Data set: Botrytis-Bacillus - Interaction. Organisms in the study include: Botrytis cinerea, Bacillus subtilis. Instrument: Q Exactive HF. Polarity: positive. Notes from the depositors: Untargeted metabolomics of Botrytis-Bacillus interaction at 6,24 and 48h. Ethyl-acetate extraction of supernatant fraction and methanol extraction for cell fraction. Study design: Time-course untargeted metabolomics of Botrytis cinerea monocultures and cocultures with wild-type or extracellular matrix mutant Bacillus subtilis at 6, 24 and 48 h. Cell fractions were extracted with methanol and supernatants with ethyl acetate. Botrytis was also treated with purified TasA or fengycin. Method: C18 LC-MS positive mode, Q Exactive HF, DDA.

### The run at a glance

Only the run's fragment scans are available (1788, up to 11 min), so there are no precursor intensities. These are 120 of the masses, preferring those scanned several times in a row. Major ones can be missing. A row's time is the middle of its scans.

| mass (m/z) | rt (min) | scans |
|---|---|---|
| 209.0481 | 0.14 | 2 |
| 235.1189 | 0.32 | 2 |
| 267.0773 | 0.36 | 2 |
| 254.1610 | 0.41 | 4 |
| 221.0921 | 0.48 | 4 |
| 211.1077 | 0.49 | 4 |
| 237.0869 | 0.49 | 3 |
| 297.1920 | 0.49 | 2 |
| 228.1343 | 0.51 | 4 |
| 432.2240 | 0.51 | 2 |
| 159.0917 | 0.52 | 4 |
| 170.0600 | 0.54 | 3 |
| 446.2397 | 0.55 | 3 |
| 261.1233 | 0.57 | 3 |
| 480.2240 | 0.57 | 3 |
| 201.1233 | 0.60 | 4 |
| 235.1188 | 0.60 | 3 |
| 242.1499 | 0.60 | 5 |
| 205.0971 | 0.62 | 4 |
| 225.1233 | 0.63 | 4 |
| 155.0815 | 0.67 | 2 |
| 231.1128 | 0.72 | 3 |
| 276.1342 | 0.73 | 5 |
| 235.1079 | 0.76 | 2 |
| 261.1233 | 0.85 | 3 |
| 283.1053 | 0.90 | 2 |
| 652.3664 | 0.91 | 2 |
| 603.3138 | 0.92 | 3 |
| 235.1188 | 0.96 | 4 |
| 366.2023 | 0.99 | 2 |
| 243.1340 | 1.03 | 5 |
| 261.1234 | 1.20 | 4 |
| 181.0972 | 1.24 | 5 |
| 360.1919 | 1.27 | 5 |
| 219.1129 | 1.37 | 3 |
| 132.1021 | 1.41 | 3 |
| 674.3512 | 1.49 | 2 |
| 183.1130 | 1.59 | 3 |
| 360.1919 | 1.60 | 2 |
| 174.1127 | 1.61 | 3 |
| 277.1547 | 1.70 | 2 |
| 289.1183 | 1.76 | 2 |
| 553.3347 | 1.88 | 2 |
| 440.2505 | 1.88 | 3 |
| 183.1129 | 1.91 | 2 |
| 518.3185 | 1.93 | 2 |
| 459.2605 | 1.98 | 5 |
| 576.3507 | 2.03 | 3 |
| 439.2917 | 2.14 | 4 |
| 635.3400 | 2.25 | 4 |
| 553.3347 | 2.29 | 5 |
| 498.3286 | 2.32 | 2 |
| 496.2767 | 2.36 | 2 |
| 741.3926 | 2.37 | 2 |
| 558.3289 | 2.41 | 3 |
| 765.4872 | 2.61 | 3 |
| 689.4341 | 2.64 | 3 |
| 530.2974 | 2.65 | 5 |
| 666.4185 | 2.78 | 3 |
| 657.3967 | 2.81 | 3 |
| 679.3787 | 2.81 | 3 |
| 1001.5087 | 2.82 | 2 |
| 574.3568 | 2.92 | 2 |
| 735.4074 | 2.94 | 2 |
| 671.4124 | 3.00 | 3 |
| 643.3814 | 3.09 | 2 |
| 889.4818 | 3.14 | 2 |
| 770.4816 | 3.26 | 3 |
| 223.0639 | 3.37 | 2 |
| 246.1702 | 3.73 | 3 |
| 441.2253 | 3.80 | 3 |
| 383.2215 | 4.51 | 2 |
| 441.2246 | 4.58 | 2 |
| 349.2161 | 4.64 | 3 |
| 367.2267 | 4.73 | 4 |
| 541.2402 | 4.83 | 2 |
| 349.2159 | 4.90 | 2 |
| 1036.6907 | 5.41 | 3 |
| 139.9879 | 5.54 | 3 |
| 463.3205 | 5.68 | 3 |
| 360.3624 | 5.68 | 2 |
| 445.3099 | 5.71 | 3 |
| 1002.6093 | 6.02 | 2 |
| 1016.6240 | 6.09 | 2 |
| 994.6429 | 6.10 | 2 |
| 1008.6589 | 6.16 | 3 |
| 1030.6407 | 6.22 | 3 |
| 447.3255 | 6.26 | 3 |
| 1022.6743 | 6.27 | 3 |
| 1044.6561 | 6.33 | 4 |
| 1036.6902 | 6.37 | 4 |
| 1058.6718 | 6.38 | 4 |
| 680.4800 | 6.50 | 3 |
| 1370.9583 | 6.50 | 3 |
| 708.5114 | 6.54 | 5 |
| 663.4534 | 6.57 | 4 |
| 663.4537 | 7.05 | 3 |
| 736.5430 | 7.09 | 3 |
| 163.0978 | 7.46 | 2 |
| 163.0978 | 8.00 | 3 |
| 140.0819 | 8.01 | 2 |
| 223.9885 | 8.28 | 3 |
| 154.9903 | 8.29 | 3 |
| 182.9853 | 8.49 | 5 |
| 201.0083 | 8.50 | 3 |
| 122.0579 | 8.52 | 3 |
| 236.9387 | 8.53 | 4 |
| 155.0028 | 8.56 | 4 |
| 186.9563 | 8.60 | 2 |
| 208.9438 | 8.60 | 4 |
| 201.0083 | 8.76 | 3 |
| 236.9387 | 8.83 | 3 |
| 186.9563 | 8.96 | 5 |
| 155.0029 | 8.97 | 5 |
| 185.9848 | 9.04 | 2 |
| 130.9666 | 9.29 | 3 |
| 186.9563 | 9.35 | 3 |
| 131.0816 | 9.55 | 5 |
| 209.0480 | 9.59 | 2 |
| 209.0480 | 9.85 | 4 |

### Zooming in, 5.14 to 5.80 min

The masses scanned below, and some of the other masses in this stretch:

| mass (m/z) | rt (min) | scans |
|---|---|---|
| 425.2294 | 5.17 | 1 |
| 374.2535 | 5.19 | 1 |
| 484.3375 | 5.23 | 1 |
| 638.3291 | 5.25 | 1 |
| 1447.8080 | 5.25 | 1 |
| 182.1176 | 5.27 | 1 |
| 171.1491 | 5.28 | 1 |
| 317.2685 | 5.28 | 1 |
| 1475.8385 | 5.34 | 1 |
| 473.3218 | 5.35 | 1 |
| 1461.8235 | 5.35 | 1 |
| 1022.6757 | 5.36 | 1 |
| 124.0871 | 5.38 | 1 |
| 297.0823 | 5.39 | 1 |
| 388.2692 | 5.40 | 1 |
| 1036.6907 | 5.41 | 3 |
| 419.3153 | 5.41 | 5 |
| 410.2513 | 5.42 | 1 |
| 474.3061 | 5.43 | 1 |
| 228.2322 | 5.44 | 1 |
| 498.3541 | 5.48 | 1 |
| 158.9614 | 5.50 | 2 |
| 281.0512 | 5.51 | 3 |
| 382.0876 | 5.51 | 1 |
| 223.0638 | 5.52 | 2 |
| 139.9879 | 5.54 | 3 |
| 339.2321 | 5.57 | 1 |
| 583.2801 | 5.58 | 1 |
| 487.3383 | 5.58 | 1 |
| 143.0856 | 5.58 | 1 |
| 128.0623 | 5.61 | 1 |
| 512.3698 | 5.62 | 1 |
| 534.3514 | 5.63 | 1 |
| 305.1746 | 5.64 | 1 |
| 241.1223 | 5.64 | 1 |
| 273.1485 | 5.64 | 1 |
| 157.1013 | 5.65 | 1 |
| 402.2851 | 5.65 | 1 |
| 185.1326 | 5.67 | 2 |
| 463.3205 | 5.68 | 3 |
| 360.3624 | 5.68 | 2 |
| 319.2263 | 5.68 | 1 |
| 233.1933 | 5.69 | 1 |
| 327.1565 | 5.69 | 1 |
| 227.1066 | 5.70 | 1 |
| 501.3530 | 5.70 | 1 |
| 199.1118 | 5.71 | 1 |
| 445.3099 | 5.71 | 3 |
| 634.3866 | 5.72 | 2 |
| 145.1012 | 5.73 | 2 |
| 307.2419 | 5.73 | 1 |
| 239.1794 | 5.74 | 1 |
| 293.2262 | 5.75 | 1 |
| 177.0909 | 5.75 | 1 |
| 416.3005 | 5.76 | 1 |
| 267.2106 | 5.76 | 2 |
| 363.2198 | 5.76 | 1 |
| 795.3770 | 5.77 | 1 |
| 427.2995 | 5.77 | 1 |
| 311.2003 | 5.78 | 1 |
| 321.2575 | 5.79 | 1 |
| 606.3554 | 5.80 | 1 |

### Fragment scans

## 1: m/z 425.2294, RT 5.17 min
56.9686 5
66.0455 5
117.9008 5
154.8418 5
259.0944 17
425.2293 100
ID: Ion formula probably C24H34NaO5+.
Peak assignments:
  259.0944 C13H16NaO4+
  425.2293 C24H34NaO5+ (precursor)

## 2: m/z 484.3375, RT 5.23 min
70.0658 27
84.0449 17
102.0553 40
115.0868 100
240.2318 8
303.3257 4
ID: Likely formula C25H45N3O6 ([M+H]+, ion C25H46N3O6+).
Peak assignments:
  70.0658 C4H8N+
  84.0449 C4H6NO+
  102.0553 C4H8NO2+
  115.0868 C5H11N2O+
  240.2318 C15H30NO+

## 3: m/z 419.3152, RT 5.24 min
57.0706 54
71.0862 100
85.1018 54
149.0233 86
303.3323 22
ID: Likely formula C26H42O4 ([M+H]+, ion C26H43O4+). Likely class: Benzene and substituted derivatives.
Peak assignments:
  57.0706 C4H9+
  71.0862 C5H11+
  85.1018 C6H13+
  149.0233 C8H5O3+

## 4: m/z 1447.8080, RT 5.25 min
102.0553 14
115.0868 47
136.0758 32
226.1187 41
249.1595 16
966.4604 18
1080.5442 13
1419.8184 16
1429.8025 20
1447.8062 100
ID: Tentatively SNA-60-367-14, CCCCCCCCCCCCCCCC(=O)NC(CCC(=O)O)C(=O)NC(CCCN)C(=O)NC1Cc2ccc(cc2)OC(=O)C(C(C)CC)NC(=O)C(Cc2ccc(O)cc2)NC(=O)C(CCC(N)=O)NC(=O)C2CCCN2C(=O)C(C)NC(=O)C(CCC(=O)O)NC(=O)C(C(C)O)NC1=O or a related isomer (C72H110N12O19, [M+H]+). Likely class: Peptidomimetics.
Ranked candidates for C72H110N12O19 [M+H]+:
  SNA-60-367-14, CCCCCCCCCCCCCCCC(=O)NC(CCC(=O)O)C(=O)NC(CCCN)C(=O)NC1Cc2ccc(cc2)OC(=O)C(C(C)CC)NC(=O)C(Cc2ccc(O)cc2)NC(=O)C(CCC(N)=O)NC(=O)C2CCCN2C(=O)C(C)NC(=O)C(CCC(=O)O)NC(=O)C(C(C)O)NC1=O 0.33
  CCC(C)C1NC(=O)C(Cc2ccc(O)cc2)NC(=O)C(CCC(N)=O)NC(=O)C2CCCN2C(=O)C(C)NC(=O)C(CCC(=O)O)NC(=O)C(C(C)O)NC(=O)C(NC(=O)C(CCCN)NC(=O)C(CCC(=O)O)NC(=O)CCCCCCCCCCCCC(C)C)Cc2ccc(cc2)OC1=O (in silico) 0.06
  other 0.61
Peak assignments:
  102.0553 C4H8NO2+
  115.0868 C5H11N2O+
  136.0758 C8H10NO+
  226.1187 C10H16N3O3+
  249.1595 C14H21N2O2+
  1419.8184 C71H111N12O18+
  1429.8025 C72H109N12O18+
  1447.8062 C72H111N12O19+ (precursor)

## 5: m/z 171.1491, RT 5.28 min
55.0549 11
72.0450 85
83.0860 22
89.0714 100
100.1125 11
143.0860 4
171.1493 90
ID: Likely formula C9H18N2O ([M+H]+, ion C9H19N2O+).
Ranked candidates for C9H18N2O [M+H]+:
  3-Cyclohexyl-1,1-dimethylurea, CN(C)C(=O)NC1CCCCC1 0.28
  other 0.72
Peak assignments:
  55.0549 C4H7+
  72.0450 C3H6NO+
  83.0860 C6H11+
  89.0714 C3H9N2O+
  100.1125 C6H14N+
  171.1493 C9H19N2O+ (precursor)

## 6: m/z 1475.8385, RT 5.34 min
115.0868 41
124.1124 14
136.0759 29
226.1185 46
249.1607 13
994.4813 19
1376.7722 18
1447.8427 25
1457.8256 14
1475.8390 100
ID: Likely formula C74H114N12O19 ([M+H]+, ion C74H115N12O19+). Likely class: Peptidomimetics.
Ranked candidates for C74H114N12O19 [M+H]+:
  SNA-60-367-17, CCC(C)C1N=C(O)C(Cc2ccc(O)cc2)N=C(O)C(CCC(N)=O)N=C(O)C2CCCN2C(=O)C(C(C)C)N=C(O)C(CCC(=O)O)N=C(O)C(C(C)O)N=C(O)C(NC(=O)C(CCCN)NC(=O)C(CCC(=O)O)NC(=O)CCCCCCCCCCCCC(C)C)Cc2ccc(cc2)OC1=O 0.19
  SNA-60-367-18, CCCCCCCCCCCCCCCC(=O)NC(CCC(=O)O)C(=O)NC(CCCN)C(=O)NC1Cc2ccc(cc2)OC(=O)C(C(C)CC)N=C(O)C(Cc2ccc(O)cc2)N=C(O)C(CCC(N)=O)N=C(O)C2CCCN2C(=O)C(C(C)C)N=C(O)C(CCC(=O)O)N=C(O)C(C(C)O)N=C1O 0.16
  other 0.65
Peak assignments:
  115.0868 C5H11N2O+
  124.1124 C8H14N+
  136.0759 C8H10NO+
  226.1185 C10H16N3O3+
  249.1607 C14H21N2O2+
  1376.7722 C69H106N11O18+
  1447.8427 C73H115N12O18+
  1475.8390 C74H115N12O19+ (precursor)

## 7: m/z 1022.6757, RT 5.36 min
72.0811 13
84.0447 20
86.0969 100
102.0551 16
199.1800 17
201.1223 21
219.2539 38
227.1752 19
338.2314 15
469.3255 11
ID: Likely formula C52H91N7O13 ([M+H]+, ion C52H92N7O13+). Likely class: Peptidomimetics.
Peak assignments:
  72.0811 C4H10N+
  84.0447 C4H6NO+
  86.0969 C5H12N+
  102.0551 C4H8NO2+
  199.1800 C11H23N2O+
  227.1752 C12H23N2O2+
  338.2314 C15H28N7O2+

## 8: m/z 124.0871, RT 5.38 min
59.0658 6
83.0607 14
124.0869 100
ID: Ion formula C6H10N3+; adduct and structure open. This scan alone may not settle the call.
Peak assignments:
  83.0607 C4H7N2+
  124.0869 C6H10N3+ (precursor)

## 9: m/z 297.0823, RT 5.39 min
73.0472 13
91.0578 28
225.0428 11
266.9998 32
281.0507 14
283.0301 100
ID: Probably not a sample metabolite as such: iron adduct ion, FeC10H25O4S+.

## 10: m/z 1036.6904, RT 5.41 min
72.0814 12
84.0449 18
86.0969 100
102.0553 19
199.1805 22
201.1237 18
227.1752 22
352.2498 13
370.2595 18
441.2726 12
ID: Likely formula C53H93N7O13 ([M+H]+, ion C53H94N7O13+). Likely class: Peptidomimetics.
Peak assignments:
  72.0814 C4H10N+
  84.0449 C4H6NO+
  86.0969 C5H12N+
  102.0553 C4H8NO2+
  199.1805 C11H23N2O+
  201.1237 C9H17N2O3+
  227.1752 C12H23N2O2+
  370.2595 C20H36NO5+
  441.2726 C21H37N4O6+

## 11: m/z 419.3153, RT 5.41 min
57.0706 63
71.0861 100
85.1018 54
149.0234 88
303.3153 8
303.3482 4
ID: Likely formula C26H42O4 ([M+H]+, ion C26H43O4+). Likely class: Benzene and substituted derivatives.
Peak assignments:
  57.0706 C4H9+
  71.0861 C5H11+
  85.1018 C6H13+
  149.0234 C8H5O3+

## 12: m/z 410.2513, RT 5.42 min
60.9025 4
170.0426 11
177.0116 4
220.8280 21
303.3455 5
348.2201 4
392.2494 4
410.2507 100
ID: Ion formula C20H37NNaO6+; adduct and structure open. This scan alone may not settle the call.

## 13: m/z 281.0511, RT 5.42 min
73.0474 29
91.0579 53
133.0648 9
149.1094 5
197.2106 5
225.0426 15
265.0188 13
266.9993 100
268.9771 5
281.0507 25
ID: Likely siloxane background ion.

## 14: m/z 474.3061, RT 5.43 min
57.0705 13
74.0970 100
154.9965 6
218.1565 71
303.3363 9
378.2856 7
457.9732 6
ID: Ion formula probably C24H44NO8+. This ion alone may not settle the call.
Peak assignments:
  57.0705 C4H9+
  74.0970 C4H12N+
  378.2856 C19H40NO6+

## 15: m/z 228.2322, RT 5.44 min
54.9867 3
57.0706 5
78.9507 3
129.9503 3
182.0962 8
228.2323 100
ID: Ion formula probably C14H30NO+.

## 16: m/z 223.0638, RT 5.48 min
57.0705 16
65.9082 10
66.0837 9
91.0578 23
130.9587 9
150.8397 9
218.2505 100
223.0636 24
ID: Likely metal adduct ion. This scan alone may not settle the call.

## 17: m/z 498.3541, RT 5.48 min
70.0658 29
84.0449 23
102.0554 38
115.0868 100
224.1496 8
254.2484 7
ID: Ion formula probably C26H48N3O6+.
Peak assignments:
  70.0658 C4H8N+
  84.0449 C4H6NO+
  102.0554 C4H8NO2+
  115.0868 C5H11N2O+
  224.1496 C9H22NO5+
  254.2484 C16H32NO+

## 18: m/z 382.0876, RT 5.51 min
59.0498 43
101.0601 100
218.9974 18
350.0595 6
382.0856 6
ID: Low-mass fragments fit 101.0601 C5H9O2+, 59.0498 C3H7O+. Formula: undetermined. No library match.

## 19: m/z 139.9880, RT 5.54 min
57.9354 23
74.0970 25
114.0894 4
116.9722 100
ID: Likely inorganic or metal-containing ion.

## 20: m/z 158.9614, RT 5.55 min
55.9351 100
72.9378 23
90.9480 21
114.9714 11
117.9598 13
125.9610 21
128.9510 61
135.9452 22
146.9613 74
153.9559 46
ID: Likely salt cluster ion.

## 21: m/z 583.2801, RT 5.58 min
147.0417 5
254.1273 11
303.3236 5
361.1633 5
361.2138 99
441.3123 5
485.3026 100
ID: Ion formula probably C31H45NaO7P+.
Peak assignments:
  147.0417 C7H8NaO2+
  441.3123 C30H42NaO+
  485.3026 C31H42NaO3+

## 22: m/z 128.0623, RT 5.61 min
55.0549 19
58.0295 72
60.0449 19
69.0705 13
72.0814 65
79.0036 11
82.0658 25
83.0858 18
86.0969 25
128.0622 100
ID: Formula: undetermined. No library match.

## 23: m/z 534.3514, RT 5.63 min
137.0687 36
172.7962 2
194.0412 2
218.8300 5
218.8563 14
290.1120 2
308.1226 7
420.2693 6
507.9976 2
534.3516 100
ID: Likely formula C27H49N3O6 ([M+Na]+, ion C27H49N3NaO6+). Likely class: Carboxylic acids and derivatives. This ion alone may not settle the call.
Peak assignments:
  137.0687 C5H10N2NaO+
  194.0412 C4H8N3O6+
  290.1120 C12H17N3NaO4+
  308.1226 C12H19N3NaO5+
  534.3516 C27H49N3NaO6+ (precursor)

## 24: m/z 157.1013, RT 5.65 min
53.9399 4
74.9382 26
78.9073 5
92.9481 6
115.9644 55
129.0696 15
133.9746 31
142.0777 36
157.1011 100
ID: Ion formula probably C12H13+.

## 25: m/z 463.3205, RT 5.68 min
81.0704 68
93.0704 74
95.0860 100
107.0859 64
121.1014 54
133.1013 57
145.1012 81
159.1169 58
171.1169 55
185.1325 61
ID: Ion formula probably C31H43O3+.
Peak assignments:
  81.0704 C6H9+
  93.0704 C7H9+
  95.0860 C7H11+
  107.0859 C8H11+
  121.1014 C9H13+
  133.1013 C10H13+
  145.1012 C11H13+
  159.1169 C12H15+
  171.1169 C13H15+
  185.1325 C14H17+

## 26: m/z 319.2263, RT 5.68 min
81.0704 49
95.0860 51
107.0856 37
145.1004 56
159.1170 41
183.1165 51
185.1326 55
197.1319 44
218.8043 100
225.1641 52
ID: Ion formula probably C20H31O3+.
Ranked candidates for C20H30O3 [M+H]+:
  CC1=CC(=O)C(=O)C(C)CC(CO)C(C)CC2C=C(C)C2CC1 0.10
  other 0.90
Peak assignments:
  81.0704 C6H9+
  95.0860 C7H11+
  107.0856 C8H11+
  145.1004 C11H13+
  159.1170 C12H15+
  185.1326 C14H17+
  225.1641 C17H21+

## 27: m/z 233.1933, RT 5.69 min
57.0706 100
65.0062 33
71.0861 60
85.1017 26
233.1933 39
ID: Likely formula C13H28OS ([M+H]+, ion C13H29OS+).
Ranked candidates for C13H28OS [M+H]+:
  1-methylsulfinyldodecane, CCCCCCCCCCCCS(C)=O 0.47
  other 0.53
Peak assignments:
  57.0706 C4H9+
  65.0062 CH5OS+
  71.0861 C5H11+
  85.1017 C6H13+
  233.1933 C13H29OS+ (precursor)

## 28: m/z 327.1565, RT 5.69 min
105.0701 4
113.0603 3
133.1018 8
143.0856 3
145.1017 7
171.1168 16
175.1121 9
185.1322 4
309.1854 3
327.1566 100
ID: Ion formula probably C18H24NaO4+.
Ranked candidates for C18H24O4 [M+Na]+:
  C=C(C)C(=O)OC12CC3CC(C1)CC(OC(=O)C(=C)C)(C3)C2 0.22
  other 0.78
Peak assignments:
  105.0701 C8H9+
  113.0603 C6H9O2+
  133.1018 C10H13+
  143.0856 C11H11+
  145.1017 C11H13+
  171.1168 C13H15+
  175.1121 C12H15O+
  185.1322 C14H17+
  327.1566 C18H24NaO4+ (precursor)

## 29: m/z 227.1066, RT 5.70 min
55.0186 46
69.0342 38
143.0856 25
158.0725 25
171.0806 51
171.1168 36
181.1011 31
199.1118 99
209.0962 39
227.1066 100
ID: Ion formula C15H15O2+; adduct and structure open.
Peak assignments:
  55.0186 C3H3O+
  69.0342 C4H5O+
  143.0856 C11H11+
  158.0725 C11H10O+•
  171.0806 C12H11O+
  171.1168 C13H15+
  181.1011 C14H13+
  199.1118 C14H15O+
  209.0962 C15H13O+
  227.1066 C15H15O2+ (precursor)

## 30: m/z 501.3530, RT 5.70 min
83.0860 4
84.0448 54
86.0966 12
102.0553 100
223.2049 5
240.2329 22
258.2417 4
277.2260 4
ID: Likely formula C26H48N2O7 ([M+H]+, ion C26H49N2O7+). Likely class: Carboxylic acids and derivatives.
Peak assignments:
  83.0860 C6H11+
  84.0448 C4H6NO+
  86.0966 C5H12N+
  102.0553 C4H8NO2+
  240.2329 C15H30NO+

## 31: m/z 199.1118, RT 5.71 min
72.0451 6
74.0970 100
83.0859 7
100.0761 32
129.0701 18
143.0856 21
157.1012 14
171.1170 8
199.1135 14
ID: Ion formula C14H15O+; adduct and structure open. This scan alone may not settle the call. Some main peaks are unassigned, so the spectrum may be mixed.

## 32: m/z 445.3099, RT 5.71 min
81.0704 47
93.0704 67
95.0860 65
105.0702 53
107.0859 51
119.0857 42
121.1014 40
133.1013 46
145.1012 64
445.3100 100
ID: Ion formula probably C31H41O2+.
Peak assignments:
  81.0704 C6H9+
  93.0704 C7H9+
  95.0860 C7H11+
  105.0702 C8H9+
  107.0859 C8H11+
  119.0857 C9H11+
  121.1014 C9H13+
  133.1013 C10H13+
  145.1012 C11H13+
  445.3100 C31H41O2+ (precursor)

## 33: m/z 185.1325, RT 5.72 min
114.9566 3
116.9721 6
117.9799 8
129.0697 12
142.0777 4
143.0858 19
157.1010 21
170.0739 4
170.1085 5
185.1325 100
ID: Ion formula C14H17+; adduct and structure open.
Peak assignments:
  129.0697 C10H9+
  142.0777 C11H10+•
  143.0858 C11H11+
  157.1010 C12H13+
  170.1085 C13H14+•
  185.1325 C14H17+ (precursor)

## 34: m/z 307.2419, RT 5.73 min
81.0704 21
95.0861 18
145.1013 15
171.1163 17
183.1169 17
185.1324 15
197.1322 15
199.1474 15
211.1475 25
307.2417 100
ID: Low-mass fragments fit 145.1013 C11H13+, 95.0861 C7H11+, 81.0704 C6H9+. Formula: undetermined. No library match.

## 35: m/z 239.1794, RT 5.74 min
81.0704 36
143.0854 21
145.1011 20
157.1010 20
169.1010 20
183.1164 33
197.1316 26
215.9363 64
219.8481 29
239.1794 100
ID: Ion formula probably C18H23+.
Peak assignments:
  81.0704 C6H9+
  143.0854 C11H11+
  145.1011 C11H13+
  157.1010 C12H13+
  169.1010 C13H13+
  183.1164 C14H15+
  239.1794 C18H23+ (precursor)

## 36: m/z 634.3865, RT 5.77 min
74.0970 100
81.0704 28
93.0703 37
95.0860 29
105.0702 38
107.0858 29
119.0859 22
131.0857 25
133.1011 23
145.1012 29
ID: Candidate ion formulas, none certain: C35H57NO7P+, score 0.72. If right, neutral C35H56NO7P, [M+H]+. Under C35H57NO7P+: assigned ions: 145.1012 C11H13+, 133.1011 C10H13+, 131.0857 C10H11+, 119.0859 C9H11+, 107.0858 C8H11+, 105.0702 C8H9+, 95.0860 C7H11+, 93.0703 C7H9+, 81.0704 C6H9+, 74.0970 C4H12N+. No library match.

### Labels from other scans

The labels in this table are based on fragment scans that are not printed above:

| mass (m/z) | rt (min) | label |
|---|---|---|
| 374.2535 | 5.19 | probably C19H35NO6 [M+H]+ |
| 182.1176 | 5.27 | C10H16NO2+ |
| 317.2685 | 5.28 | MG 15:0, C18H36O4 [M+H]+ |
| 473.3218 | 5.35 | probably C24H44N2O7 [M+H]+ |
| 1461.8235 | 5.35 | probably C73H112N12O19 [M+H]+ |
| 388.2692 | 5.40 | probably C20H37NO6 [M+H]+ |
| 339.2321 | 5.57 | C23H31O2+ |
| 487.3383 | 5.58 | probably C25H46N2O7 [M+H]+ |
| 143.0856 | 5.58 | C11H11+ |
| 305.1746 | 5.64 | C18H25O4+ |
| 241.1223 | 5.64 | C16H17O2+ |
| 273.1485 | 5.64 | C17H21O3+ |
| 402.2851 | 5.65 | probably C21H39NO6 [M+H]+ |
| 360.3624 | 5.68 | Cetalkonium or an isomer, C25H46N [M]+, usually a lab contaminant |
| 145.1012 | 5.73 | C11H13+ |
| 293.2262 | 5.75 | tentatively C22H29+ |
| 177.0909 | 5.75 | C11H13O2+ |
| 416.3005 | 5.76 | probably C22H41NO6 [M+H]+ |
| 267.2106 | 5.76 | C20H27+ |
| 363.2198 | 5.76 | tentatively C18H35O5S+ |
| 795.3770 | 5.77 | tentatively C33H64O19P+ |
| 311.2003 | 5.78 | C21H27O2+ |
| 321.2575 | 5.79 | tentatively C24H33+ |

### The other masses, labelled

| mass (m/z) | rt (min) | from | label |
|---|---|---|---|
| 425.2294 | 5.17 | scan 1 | tentatively C24H34NaO5+ |
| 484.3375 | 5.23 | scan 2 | probably C25H45N3O6 [M+H]+ |
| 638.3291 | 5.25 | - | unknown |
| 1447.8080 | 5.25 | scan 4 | tentatively SNA-60-367-14 or an isomer, C72H110N12O19 [M+H]+ |
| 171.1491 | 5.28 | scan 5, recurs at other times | probably C9H18N2O [M+H]+ (perhaps background, or a peak's tail) |
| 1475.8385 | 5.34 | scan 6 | probably C74H114N12O19 [M+H]+ |
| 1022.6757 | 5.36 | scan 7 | probably C52H91N7O13 [M+H]+ |
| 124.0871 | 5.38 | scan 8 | probably C6H10N3+ |
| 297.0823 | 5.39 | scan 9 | probably an iron adduct ion |
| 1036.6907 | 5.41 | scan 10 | probably C53H93N7O13 [M+H]+ |
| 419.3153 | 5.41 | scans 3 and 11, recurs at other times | probably C26H42O4 [M+H]+ (perhaps background, or a peak's tail) |
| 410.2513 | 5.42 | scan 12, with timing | probably [M+Na]+ of the molecule that gives 388.2692 (C20H37NO6) |
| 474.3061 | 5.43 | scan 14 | tentatively C24H44NO8+ |
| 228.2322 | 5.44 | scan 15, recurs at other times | tentatively C14H30NO+ (perhaps background, or a peak's tail) |
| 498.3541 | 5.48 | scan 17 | tentatively C26H48N3O6+ |
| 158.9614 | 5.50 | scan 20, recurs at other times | probably a salt cluster ion (perhaps background, or a peak's tail) |
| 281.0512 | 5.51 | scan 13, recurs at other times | probably a siloxane background ion (perhaps background, or a peak's tail) |
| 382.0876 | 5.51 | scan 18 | unknown |
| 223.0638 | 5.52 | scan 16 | probably a metal adduct ion |
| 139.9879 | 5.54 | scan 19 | probably an inorganic or metal-containing ion |
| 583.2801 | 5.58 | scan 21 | tentatively C31H45NaO7P+ |
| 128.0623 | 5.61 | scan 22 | unknown |
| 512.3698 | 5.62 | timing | probably [M+H]+ of the molecule that gives 534.3514 (C27H49N3O6) |
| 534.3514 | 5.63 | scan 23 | probably C27H49N3O6 [M+Na]+ |
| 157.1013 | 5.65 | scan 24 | tentatively C12H13+ |
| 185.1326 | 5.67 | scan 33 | C14H17+ |
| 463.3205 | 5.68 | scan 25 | tentatively C31H43O3+ |
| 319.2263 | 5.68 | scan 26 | tentatively C20H31O3+ |
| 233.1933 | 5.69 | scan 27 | probably C13H28OS [M+H]+ |
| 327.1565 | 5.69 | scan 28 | tentatively C18H24NaO4+ |
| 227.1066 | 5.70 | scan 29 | C15H15O2+ |
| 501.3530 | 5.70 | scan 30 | probably C26H48N2O7 [M+H]+ |
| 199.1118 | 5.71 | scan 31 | probably C14H15O+ (the spectrum may be mixed) |
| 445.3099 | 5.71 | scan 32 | tentatively C31H41O2+ |
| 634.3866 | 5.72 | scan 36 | unknown |
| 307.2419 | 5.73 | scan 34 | unknown |
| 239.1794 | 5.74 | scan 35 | tentatively C18H23+ |
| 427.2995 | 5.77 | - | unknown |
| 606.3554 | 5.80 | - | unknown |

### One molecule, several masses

- At 5.40 min, 2 masses probably come from one molecule, C20H37NO6: 388.2692 [M+H]+ and 410.2513 [M+Na]+.
- At 5.63 min, 2 masses probably come from one molecule, C27H49N3O6: 534.3514 [M+Na]+ and 512.3698 [M+H]+.